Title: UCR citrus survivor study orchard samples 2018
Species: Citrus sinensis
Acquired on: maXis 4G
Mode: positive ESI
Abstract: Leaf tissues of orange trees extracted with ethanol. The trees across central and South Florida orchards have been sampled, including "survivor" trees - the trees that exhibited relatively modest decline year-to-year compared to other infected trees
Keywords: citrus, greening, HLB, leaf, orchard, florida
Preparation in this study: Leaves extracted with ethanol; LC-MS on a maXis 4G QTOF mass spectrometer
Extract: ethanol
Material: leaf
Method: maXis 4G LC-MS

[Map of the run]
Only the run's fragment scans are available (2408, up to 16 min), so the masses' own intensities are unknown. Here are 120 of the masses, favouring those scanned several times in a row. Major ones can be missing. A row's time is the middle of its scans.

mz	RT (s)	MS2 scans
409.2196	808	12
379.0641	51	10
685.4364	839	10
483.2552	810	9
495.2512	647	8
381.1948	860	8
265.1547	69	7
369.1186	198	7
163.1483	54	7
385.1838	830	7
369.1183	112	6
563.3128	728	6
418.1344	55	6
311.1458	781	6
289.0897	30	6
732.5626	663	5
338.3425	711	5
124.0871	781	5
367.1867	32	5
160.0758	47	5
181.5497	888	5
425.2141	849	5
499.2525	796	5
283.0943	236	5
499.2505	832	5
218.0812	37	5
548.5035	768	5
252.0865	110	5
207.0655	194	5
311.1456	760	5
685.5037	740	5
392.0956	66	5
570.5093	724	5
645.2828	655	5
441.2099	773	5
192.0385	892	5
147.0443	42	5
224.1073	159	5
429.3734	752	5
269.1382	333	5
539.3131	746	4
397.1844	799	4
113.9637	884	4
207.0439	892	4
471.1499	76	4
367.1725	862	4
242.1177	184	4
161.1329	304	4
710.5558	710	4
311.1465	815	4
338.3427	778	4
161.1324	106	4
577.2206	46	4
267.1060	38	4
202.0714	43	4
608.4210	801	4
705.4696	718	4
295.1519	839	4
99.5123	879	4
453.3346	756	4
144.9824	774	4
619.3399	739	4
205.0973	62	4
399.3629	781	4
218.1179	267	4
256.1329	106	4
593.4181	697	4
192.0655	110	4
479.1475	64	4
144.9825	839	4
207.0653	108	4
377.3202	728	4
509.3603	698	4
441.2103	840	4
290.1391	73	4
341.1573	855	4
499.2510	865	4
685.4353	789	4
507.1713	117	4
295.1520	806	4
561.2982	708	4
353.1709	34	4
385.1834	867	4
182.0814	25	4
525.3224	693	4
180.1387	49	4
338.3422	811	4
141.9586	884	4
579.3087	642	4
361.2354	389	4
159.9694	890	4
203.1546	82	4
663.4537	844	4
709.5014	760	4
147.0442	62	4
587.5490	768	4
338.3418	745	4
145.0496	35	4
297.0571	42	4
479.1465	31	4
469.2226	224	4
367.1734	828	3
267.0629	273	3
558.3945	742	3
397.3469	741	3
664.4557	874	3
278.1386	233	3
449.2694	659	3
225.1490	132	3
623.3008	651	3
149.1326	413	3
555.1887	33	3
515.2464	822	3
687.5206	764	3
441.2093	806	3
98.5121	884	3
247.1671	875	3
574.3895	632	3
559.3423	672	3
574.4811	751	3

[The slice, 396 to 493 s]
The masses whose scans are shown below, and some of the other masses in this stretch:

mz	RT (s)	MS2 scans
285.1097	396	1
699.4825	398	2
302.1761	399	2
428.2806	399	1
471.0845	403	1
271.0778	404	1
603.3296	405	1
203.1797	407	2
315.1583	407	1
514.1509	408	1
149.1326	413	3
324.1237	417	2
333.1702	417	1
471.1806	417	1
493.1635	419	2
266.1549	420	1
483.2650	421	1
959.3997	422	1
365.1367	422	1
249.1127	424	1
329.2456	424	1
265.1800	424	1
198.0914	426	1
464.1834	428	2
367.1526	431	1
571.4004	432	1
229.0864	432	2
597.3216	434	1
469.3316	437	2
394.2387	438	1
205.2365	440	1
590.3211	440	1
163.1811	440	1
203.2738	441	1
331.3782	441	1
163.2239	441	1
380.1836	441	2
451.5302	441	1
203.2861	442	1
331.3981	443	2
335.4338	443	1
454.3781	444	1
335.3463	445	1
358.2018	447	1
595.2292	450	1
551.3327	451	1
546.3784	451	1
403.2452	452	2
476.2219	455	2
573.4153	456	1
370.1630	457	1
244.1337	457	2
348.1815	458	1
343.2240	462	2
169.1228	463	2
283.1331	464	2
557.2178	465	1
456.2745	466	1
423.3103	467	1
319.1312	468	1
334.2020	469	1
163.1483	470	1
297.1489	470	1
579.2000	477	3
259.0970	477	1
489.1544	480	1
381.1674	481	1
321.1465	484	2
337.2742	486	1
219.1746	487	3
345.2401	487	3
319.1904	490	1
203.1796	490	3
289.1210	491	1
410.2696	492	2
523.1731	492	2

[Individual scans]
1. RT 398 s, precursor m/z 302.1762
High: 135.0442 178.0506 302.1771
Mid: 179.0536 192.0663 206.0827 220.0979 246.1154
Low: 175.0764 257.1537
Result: Ion C18H24NO3+, likely [M+H]+ of C18H23NO3; structure open. Confidence 0.99.
Peaks:
302.1771 C18H24NO3+ (precursor)
192.0663 C10H10NO3+ (loss of C8H14)
178.0506 C9H8NO3+ (loss of C9H16)
135.0442 C8H7O2+ (loss of C10H17NO)

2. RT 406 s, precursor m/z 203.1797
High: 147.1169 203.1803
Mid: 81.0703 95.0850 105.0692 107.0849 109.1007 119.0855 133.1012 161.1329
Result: Ion formula C15H23+; adduct and structure open. Confidence 1.00.
Peaks:
203.1803 C15H23+ (precursor)
161.1329 C12H17+ (loss of C3H6)
147.1169 C11H15+ (loss of C4H8)
133.1012 C10H13+ (loss of C5H10)
119.0855 C9H11+ (loss of C6H12)
109.1007 C8H13+ (loss of C7H10)
107.0849 C8H11+ (loss of C7H12)
105.0692 C8H9+ (loss of C7H14)
95.0850 C7H11+ (loss of C8H12)
81.0703 C6H9+ (loss of C9H14)

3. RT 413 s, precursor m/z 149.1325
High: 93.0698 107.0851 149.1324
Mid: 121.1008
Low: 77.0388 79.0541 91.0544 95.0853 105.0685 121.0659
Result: Ion formula C11H17+; adduct and structure open. Confidence 1.00.
Peaks:
149.1324 C11H17+ (precursor)
121.1008 C9H13+ (loss of C2H4)
107.0851 C8H11+ (loss of C3H6)
95.0853 C7H11+ (loss of C4H6)
93.0698 C7H9+ (loss of C4H8)
91.0544 C7H7+ (loss of C4H10)
79.0541 C6H7+ (loss of C5H10)
77.0388 C6H5+ (loss of C5H12)

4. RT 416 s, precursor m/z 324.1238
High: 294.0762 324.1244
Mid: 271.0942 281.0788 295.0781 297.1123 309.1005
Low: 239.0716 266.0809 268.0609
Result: Ion formula C19H18NO4+; adduct and structure open. Confidence 0.96.
Peaks:
324.1244 C19H18NO4+ (precursor)
309.1005 C18H15NO4+•
297.1123 C18H17O4+ (loss of HCN)
294.0762 C17H12NO4+ (loss of C2H6)
268.0609 C15H10NO4+ (loss of C4H8)
266.0809 C16H12NO3+ (loss of C3H6O)

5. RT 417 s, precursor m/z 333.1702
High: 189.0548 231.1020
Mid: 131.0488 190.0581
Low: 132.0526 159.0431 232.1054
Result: Ion C19H25O5+, likely [M+H]+ of C19H24O5; structure open. Confidence 1.00. Likely class: Coumarins and derivatives.
Peaks:
231.1020 C14H15O3+ (loss of C5H10O2)
189.0548 C11H9O3+ (loss of C8H16O2)
131.0488 C9H7O+

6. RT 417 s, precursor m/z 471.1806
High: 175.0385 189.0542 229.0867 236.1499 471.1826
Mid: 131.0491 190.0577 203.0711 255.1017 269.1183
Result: Ion C29H27O6+, likely [M+H]+ of C29H26O6; structure open. Confidence 0.90.
Peaks:
471.1826 C29H27O6+ (precursor)
269.1183 C17H17O3+
255.1017 C16H15O3+
229.0867 C14H13O3+
203.0711 C12H11O3+
189.0542 C11H9O3+
175.0385 C10H7O3+
131.0491 C9H7O+

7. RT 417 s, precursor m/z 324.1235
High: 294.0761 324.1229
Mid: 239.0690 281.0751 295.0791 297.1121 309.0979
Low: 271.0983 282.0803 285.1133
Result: Ion formula C19H18NO4+; adduct and structure open. Confidence 0.96.
Peaks:
324.1229 C19H18NO4+ (precursor)
309.0979 C18H15NO4+•
297.1121 C18H17O4+ (loss of HCN)
294.0761 C17H12NO4+ (loss of C2H6)
285.1133 C17H17O4+ (loss of C2HN)
271.0983 C19H13NO+•
239.0690 C15H11O3+ (loss of C4H7NO)

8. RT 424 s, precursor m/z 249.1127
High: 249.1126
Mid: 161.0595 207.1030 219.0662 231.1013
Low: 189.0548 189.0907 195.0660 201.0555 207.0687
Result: Ion C14H17O4+, likely [M+H]+ of C14H16O4; structure open. Confidence 0.98.
Peaks:
249.1126 C14H17O4+ (precursor)
231.1013 C14H15O3+ (loss of H2O)
195.0660 C10H11O4+ (loss of C4H6)
189.0907 C12H13O2+ (loss of C2H4O2)
189.0548 C11H9O3+ (loss of C3H8O)
161.0595 C10H9O2+ (loss of C4H8O2)

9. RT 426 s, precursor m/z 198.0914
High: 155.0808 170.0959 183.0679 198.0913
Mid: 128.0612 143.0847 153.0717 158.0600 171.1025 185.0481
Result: Ion formula C13H12NO+; adduct and structure open. Confidence 0.99.
Peaks:
198.0913 C13H12NO+ (precursor)
183.0679 C12H9NO+•
170.0959 C12H12N+ (loss of CO)
158.0600 C10H8NO+ (loss of C3H4)
143.0847 C11H11+ (loss of C2HNO)
128.0612 C10H8+•

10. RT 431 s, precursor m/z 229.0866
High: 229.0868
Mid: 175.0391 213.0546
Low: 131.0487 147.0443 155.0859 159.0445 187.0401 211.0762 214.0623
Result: Ion C14H13O3+, likely [M+H]+ of C14H12O3; structure open. Confidence 0.97. Likely class: Coumarins and derivatives.
Peaks:
229.0868 C14H13O3+ (precursor)
214.0623 C13H10O3+•
213.0546 C13H9O3+ (loss of CH4)
211.0762 C14H11O2+ (loss of H2O)
175.0391 C10H7O3+ (loss of C4H6)
159.0445 C10H7O2+ (loss of C4H6O)
155.0859 C12H11+ (loss of C2H2O3)
147.0443 C9H7O2+ (loss of C5H6O)
131.0487 C9H7O+ (loss of C5H6O2)
Candidates for C14H12O3 [M+H]+, with the chance of each:
Seselin, CC1(C)C=Cc2c(ccc3ccc(=O)oc23)O1 (19%)
Xanthyletin, CC1(C)C=Cc2cc3ccc(=O)oc3cc2O1 (11%)
none of these (70%)

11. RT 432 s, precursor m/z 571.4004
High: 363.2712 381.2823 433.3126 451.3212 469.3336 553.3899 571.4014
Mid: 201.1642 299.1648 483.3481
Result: Ion formula C35H55O6+; adduct and structure open. Confidence 0.99.
Peaks:
571.4014 C35H55O6+ (precursor)
553.3899 C35H53O5+ (loss of H2O)
483.3481 C31H47O4+ (loss of C4H8O2)
451.3212 C30H43O3+ (loss of C5H12O3)
299.1648 C19H23O3+
201.1642 C15H21+

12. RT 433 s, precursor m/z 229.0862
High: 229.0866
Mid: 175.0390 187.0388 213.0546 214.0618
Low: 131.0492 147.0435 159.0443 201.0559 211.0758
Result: Ion formula C14H13O3+; adduct and structure open. Confidence 1.00.
Peaks:
229.0866 C14H13O3+ (precursor)
214.0618 C13H10O3+•
213.0546 C13H9O3+ (loss of CH4)
211.0758 C14H11O2+ (loss of H2O)
187.0388 C11H7O3+ (loss of C3H6)
175.0390 C10H7O3+ (loss of C4H6)
159.0443 C10H7O2+ (loss of C4H6O)
147.0435 C9H7O2+ (loss of C5H6O)
131.0492 C9H7O+ (loss of C5H6O2)

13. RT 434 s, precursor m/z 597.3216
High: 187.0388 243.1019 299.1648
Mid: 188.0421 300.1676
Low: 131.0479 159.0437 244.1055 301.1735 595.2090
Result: Ion formula C38H45O6+; adduct and structure open. Confidence 0.99.
Peaks:
299.1648 C19H23O3+
243.1019 C15H15O3+
187.0388 C11H7O3+

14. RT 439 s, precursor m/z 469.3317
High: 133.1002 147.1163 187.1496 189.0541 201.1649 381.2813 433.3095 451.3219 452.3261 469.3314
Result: Ion formula C30H45O4+; adduct and structure open. Confidence 1.00.
Peaks:
469.3314 C30H45O4+ (precursor)
451.3219 C30H43O3+ (loss of H2O)
433.3095 C30H41O2+ (loss of 2 H2O)
189.0541 C11H9O3+
147.1163 C11H15+
133.1002 C10H13+

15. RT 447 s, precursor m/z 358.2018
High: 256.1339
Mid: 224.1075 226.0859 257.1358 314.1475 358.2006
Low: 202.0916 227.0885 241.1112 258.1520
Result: Ion formula C21H28NO4+; adduct and structure open. Another ion of the same compound would help confirm this. Confidence 0.93.
Peaks:
358.2006 C21H28NO4+ (precursor)
256.1339 C16H18NO2+ (loss of C5H10O2)
226.0859 C14H12NO2+ (loss of C7H16O2)
224.1075 C15H14NO+ (loss of C6H14O3)

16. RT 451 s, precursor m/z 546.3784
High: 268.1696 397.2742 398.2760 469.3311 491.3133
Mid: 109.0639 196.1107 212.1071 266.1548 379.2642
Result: Ion formula C32H52NO6+; adduct and structure open. Confidence 0.99.
Peaks:
469.3311 C30H45O4+ (loss of C2H7NO2)
397.2742 C26H37O3+ (loss of C6H15NO3)
268.1696 C18H22NO+
266.1548 C18H20NO+
212.1071 C14H14NO+
109.0639 C7H9O+

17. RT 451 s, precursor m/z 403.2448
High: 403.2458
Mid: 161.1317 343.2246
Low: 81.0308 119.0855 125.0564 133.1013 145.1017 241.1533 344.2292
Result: Ion C22H36NaO5+, likely [M+Na]+ of C22H36O5; structure open. Confidence 0.98.
Peaks:
403.2458 C22H36NaO5+ (precursor)
343.2246 C20H32NaO3+ (loss of C2H4O2)
161.1317 C12H17+
145.1017 C11H13+
133.1013 C10H13+
125.0564 C5H10NaO2+
119.0855 C9H11+
81.0308 C3H6NaO+

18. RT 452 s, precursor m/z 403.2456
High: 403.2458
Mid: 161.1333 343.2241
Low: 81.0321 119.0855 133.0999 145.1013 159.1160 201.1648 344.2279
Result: Ion C22H36NaO5+, likely [M+Na]+ of C22H36O5; structure open. Confidence 0.99.
Peaks:
403.2458 C22H36NaO5+ (precursor)
343.2241 C20H32NaO3+ (loss of C2H4O2)
161.1333 C12H17+
159.1160 C12H15+
145.1013 C11H13+
119.0855 C9H11+

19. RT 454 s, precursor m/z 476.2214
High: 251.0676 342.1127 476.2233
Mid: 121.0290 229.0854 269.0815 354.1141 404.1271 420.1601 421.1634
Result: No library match. Tentative formulas, best first: C24H34N3O5S+ 0.09.

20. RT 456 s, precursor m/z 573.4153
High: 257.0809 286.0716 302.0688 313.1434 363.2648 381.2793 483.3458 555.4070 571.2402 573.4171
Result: Ion formula C35H57O6+; adduct and structure open.

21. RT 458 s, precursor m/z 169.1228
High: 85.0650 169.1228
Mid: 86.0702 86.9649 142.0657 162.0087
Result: Ion formula C10H17O2+; adduct and structure open. Confidence 0.94.
Peaks:
169.1228 C10H17O2+ (precursor)
85.0650 C5H9O+ (loss of C5H8O)

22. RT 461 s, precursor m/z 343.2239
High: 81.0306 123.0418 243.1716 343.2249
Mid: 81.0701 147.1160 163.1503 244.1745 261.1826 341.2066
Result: Ion C20H32NaO3+, likely [M+Na]+ of C20H32O3; structure open. Confidence 0.96.
Peaks:
343.2249 C20H32NaO3+ (precursor)
261.1826 C15H26NaO2+ (loss of C5H6O)
243.1716 C15H24NaO+ (loss of C5H8O2)
147.1160 C11H15+ (loss of C9H17NaO3)
123.0418 C5H8NaO2+
81.0701 C6H9+
81.0306 C3H6NaO+

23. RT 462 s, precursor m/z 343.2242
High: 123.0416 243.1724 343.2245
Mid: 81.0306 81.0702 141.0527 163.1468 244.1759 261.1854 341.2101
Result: Ion C20H32NaO3+, likely [M+Na]+ of C20H32O3; structure open. Confidence 0.96. Likely class: Prenol lipids.
Peaks:
343.2245 C20H32NaO3+ (precursor)
261.1854 C17H25O2+ (loss of C3H7NaO)
243.1724 C15H24NaO+ (loss of C5H8O2)
141.0527 C5H10NaO3+
123.0416 C5H8NaO2+
81.0702 C6H9+
81.0306 C3H6NaO+

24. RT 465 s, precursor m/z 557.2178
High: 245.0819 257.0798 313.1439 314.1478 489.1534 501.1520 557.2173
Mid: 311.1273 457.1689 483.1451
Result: Ion C33H33O8+, likely [M+H]+ of C33H32O8; structure open. Confidence 0.97.
Peaks:
557.2173 C33H33O8+ (precursor)
501.1520 C29H25O8+ (loss of C4H8)
489.1534 C28H25O8+ (loss of C5H8)
483.1451 C29H23O7+ (loss of C4H10O)
313.1439 C19H21O4+
311.1273 C19H19O4+
257.0798 C15H13O4+
245.0819 C14H13O4+

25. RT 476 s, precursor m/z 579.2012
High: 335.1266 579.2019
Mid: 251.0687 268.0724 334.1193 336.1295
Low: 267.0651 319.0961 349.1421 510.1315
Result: Ion C33H32NaO8+, likely [M+Na]+ of C33H32O8; structure open. Confidence 0.95.
Peaks:
579.2019 C33H32NaO8+ (precursor)
334.1193 C21H18O4+•
319.0961 C20H15O4+
267.0651 C16H11O4+
251.0687 C14H12NaO3+
Candidates for C33H32O8 [M+Na]+, with the chance of each:
C=CC(C)(C)c1c2c(c(OC3c4c(ccc5ccc(=O)oc45)OC(C)(C)C3O)c3ccc(=O)oc13)C=CC(C)(C)O2 (9%)
C=CC(C)(C)c1c2c(cc3ccc(=O)oc13)C(OC1c3c(ccc4ccc(=O)oc34)OC(C)(C)C1O)=CC(C)(C)O2 (3%)
none of these (88%)

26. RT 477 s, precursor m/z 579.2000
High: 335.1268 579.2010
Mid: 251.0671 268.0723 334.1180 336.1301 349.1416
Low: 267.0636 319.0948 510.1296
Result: Ion C33H32NaO8+, likely [M+Na]+ of C33H32O8; structure open. Confidence 0.97.
Peaks:
579.2010 C33H32NaO8+ (precursor)
334.1180 C19H19NaO4+•
268.0723 C16H12O4+•
267.0636 C14H12NaO4+
251.0671 C14H12NaO3+
Candidates for C33H32O8 [M+Na]+, with the chance of each:
C=CC(C)(C)c1c2c(c(OC3c4c(ccc5ccc(=O)oc45)OC(C)(C)C3O)c3ccc(=O)oc13)C=CC(C)(C)O2 (9%)
C=CC(C)(C)c1c2c(cc3ccc(=O)oc13)C(OC1c3c(ccc4ccc(=O)oc34)OC(C)(C)C1O)=CC(C)(C)O2 (3%)
none of these (88%)

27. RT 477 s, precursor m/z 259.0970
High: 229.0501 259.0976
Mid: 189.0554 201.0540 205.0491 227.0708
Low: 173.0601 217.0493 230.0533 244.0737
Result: Ion formula C15H15O4+; adduct and structure open. Confidence 1.00. Likely class: Coumarins and derivatives.
Peaks:
259.0976 C15H15O4+ (precursor)
244.0737 C14H12O4+•
229.0501 C13H9O4+ (loss of C2H6)
227.0708 C14H11O3+ (loss of CH4O)
217.0493 C12H9O4+ (loss of C3H6)
205.0491 C11H9O4+ (loss of C4H6)
201.0540 C12H9O3+ (loss of C3H6O)
189.0554 C11H9O3+ (loss of C4H6O)
173.0601 C11H9O2+ (loss of C4H6O2)

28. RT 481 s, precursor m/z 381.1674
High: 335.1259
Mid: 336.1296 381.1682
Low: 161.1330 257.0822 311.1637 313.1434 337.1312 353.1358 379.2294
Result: Ion C21H26NaO5+, likely [M+Na]+ of C21H26O5; structure open. Confidence 0.91.
Peaks:
381.1682 C21H26NaO5+ (precursor)
335.1259 C19H20NaO4+ (loss of C2H6O)

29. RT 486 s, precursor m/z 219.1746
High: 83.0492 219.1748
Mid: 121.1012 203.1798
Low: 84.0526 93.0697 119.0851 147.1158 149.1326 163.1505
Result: Ion formula C15H23O+; adduct and structure open. Confidence 1.00.
Peaks:
219.1748 C15H23O+ (precursor)
121.1012 C9H13+ (loss of C6H10O)
119.0851 C9H11+ (loss of C6H12O)
83.0492 C5H7O+ (loss of C10H16)

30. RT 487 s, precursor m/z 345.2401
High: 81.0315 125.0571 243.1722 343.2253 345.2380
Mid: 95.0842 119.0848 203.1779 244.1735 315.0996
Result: Ion formula C20H34NaO3+; adduct and structure open. Confidence 0.94.
Peaks:
345.2380 C20H34NaO3+ (precursor)
243.1722 C15H24NaO+ (loss of C5H10O2)
125.0571 C5H10NaO2+
119.0848 C9H11+
81.0315 C3H6NaO+
Candidates for C20H34O3 [M+Na]+, with the chance of each:
CC(C)CC(=O)OC1CC(C)(C)C2CCC3(C)CC12CCC3O (6%)
CC(C)CC(=O)OC1CC2(C)OC(C)(C)C1CC1C(C)CCC12 (6%)
CC1=CCC2(C)CCC(O)(C(C)C)C2C(OC(=O)CC(C)C)C1 (4%)
none of these (84%)

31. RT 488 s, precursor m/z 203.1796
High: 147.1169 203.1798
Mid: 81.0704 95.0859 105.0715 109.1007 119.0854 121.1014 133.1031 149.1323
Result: Ion formula C15H23+; adduct and structure open. Confidence 1.00.
Peaks:
203.1798 C15H23+ (precursor)
149.1323 C11H17+ (loss of C4H6)
147.1169 C11H15+ (loss of C4H8)
121.1014 C9H13+ (loss of C6H10)
119.0854 C9H11+ (loss of C6H12)
109.1007 C8H13+ (loss of C7H10)
95.0859 C7H11+ (loss of C8H12)
81.0704 C6H9+ (loss of C9H14)

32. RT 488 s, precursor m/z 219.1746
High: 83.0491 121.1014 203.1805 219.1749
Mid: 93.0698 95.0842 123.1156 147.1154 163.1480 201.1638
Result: Ion formula C15H23O+; adduct and structure open. Confidence 1.00.
Peaks:
219.1749 C15H23O+ (precursor)
201.1638 C15H21+ (loss of H2O)
163.1480 C12H19+ (loss of C3H4O)
121.1014 C9H13+ (loss of C6H10O)
93.0698 C7H9+ (loss of C8H14O)
83.0491 C5H7O+ (loss of C10H16)
Candidates for C15H22O [M+H]+, with the chance of each:
Curlone, C=C1C=CC(C(C)CC(=O)C=C(C)C)CC1 (16%)
none of these (84%)

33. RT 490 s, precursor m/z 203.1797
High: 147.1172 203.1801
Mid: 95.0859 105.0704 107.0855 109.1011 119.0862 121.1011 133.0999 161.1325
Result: Ion formula C15H23+; adduct and structure open. Confidence 1.00.
Peaks:
203.1801 C15H23+ (precursor)
161.1325 C12H17+ (loss of C3H6)
147.1172 C11H15+ (loss of C4H8)
121.1011 C9H13+ (loss of C6H10)
119.0862 C9H11+ (loss of C6H12)
109.1011 C8H13+ (loss of C7H10)
107.0855 C8H11+ (loss of C7H12)
105.0704 C8H9+ (loss of C7H14)
95.0859 C7H11+ (loss of C8H12)

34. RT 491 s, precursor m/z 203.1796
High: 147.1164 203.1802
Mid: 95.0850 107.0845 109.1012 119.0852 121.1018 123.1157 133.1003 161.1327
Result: Ion formula C15H23+; adduct and structure open. Confidence 1.00.
Peaks:
203.1802 C15H23+ (precursor)
161.1327 C12H17+ (loss of C3H6)
147.1164 C11H15+ (loss of C4H8)
133.1003 C10H13+ (loss of C5H10)
121.1018 C9H13+ (loss of C6H10)
119.0852 C9H11+ (loss of C6H12)
109.1012 C8H13+ (loss of C7H10)
107.0845 C8H11+ (loss of C7H12)
95.0850 C7H11+ (loss of C8H12)

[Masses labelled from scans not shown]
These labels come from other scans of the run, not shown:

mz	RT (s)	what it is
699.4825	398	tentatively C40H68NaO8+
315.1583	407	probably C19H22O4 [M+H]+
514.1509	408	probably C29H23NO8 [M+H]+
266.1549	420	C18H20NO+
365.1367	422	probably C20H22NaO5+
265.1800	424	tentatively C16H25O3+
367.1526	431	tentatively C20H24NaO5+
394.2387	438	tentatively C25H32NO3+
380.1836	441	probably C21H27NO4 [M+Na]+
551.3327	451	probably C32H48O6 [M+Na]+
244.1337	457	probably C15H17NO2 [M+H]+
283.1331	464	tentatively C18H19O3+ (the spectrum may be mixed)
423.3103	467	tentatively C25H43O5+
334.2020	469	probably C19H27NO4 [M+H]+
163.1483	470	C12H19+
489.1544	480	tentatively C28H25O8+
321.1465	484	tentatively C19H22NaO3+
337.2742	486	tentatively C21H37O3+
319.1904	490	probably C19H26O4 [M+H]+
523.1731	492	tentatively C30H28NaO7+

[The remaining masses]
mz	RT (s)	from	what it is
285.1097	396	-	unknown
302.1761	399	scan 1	probably C18H23NO3 [M+H]+
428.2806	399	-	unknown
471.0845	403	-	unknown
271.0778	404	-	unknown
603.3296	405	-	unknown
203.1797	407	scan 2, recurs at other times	C15H23+ (perhaps background, or a peak's tail)
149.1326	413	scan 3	C11H17+
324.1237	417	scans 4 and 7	C19H18NO4+
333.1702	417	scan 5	probably C19H24O5 [M+H]+
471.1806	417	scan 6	probably C29H26O6 [M+H]+
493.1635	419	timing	probably [M+Na]+ of the molecule that gives 471.1806 (C29H26O6)
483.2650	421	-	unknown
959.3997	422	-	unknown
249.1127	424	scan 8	probably C14H16O4 [M+H]+
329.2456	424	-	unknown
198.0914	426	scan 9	C13H12NO+
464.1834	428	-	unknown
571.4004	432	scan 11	C35H55O6+
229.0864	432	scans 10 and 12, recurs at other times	probably C14H12O3 [M+H]+ (perhaps background, or a peak's tail)
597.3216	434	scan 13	C38H45O6+
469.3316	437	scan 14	C30H45O4+
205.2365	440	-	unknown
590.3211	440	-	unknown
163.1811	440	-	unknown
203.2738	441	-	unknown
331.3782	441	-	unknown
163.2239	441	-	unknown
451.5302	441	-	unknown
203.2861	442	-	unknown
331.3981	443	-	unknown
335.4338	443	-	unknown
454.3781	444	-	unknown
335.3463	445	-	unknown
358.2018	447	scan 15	probably C21H28NO4+
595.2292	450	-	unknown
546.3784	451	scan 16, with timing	probably [M+NH4]+ of the molecule that gives 551.3327 (C32H48O6)
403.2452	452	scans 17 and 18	probably C22H36O5 [M+Na]+
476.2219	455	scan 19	unknown
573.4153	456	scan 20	probably C35H57O6+
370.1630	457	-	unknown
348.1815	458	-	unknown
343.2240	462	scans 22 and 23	probably C20H32O3 [M+Na]+
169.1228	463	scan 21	C10H17O2+
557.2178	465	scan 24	probably C33H32O8 [M+H]+
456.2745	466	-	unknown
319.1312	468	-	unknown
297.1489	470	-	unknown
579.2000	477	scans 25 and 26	probably C33H32O8 [M+Na]+
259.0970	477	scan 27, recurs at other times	C15H15O4+ (perhaps background, or a peak's tail)
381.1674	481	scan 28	probably C21H26O5 [M+Na]+
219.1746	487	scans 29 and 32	C15H23O+
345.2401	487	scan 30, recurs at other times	C20H34NaO3+ (perhaps background, or a peak's tail)
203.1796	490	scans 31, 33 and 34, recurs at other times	C15H23+ (perhaps background, or a peak's tail)
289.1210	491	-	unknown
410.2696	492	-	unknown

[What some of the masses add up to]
- At 417 s, 2 masses probably come from one molecule, C29H26O6: 471.1806 [M+H]+ and 493.1635 [M+Na]+.
- At 451 s, 2 masses probably come from one molecule, C32H48O6: 551.3327 [M+Na]+ and 546.3784 [M+NH4]+.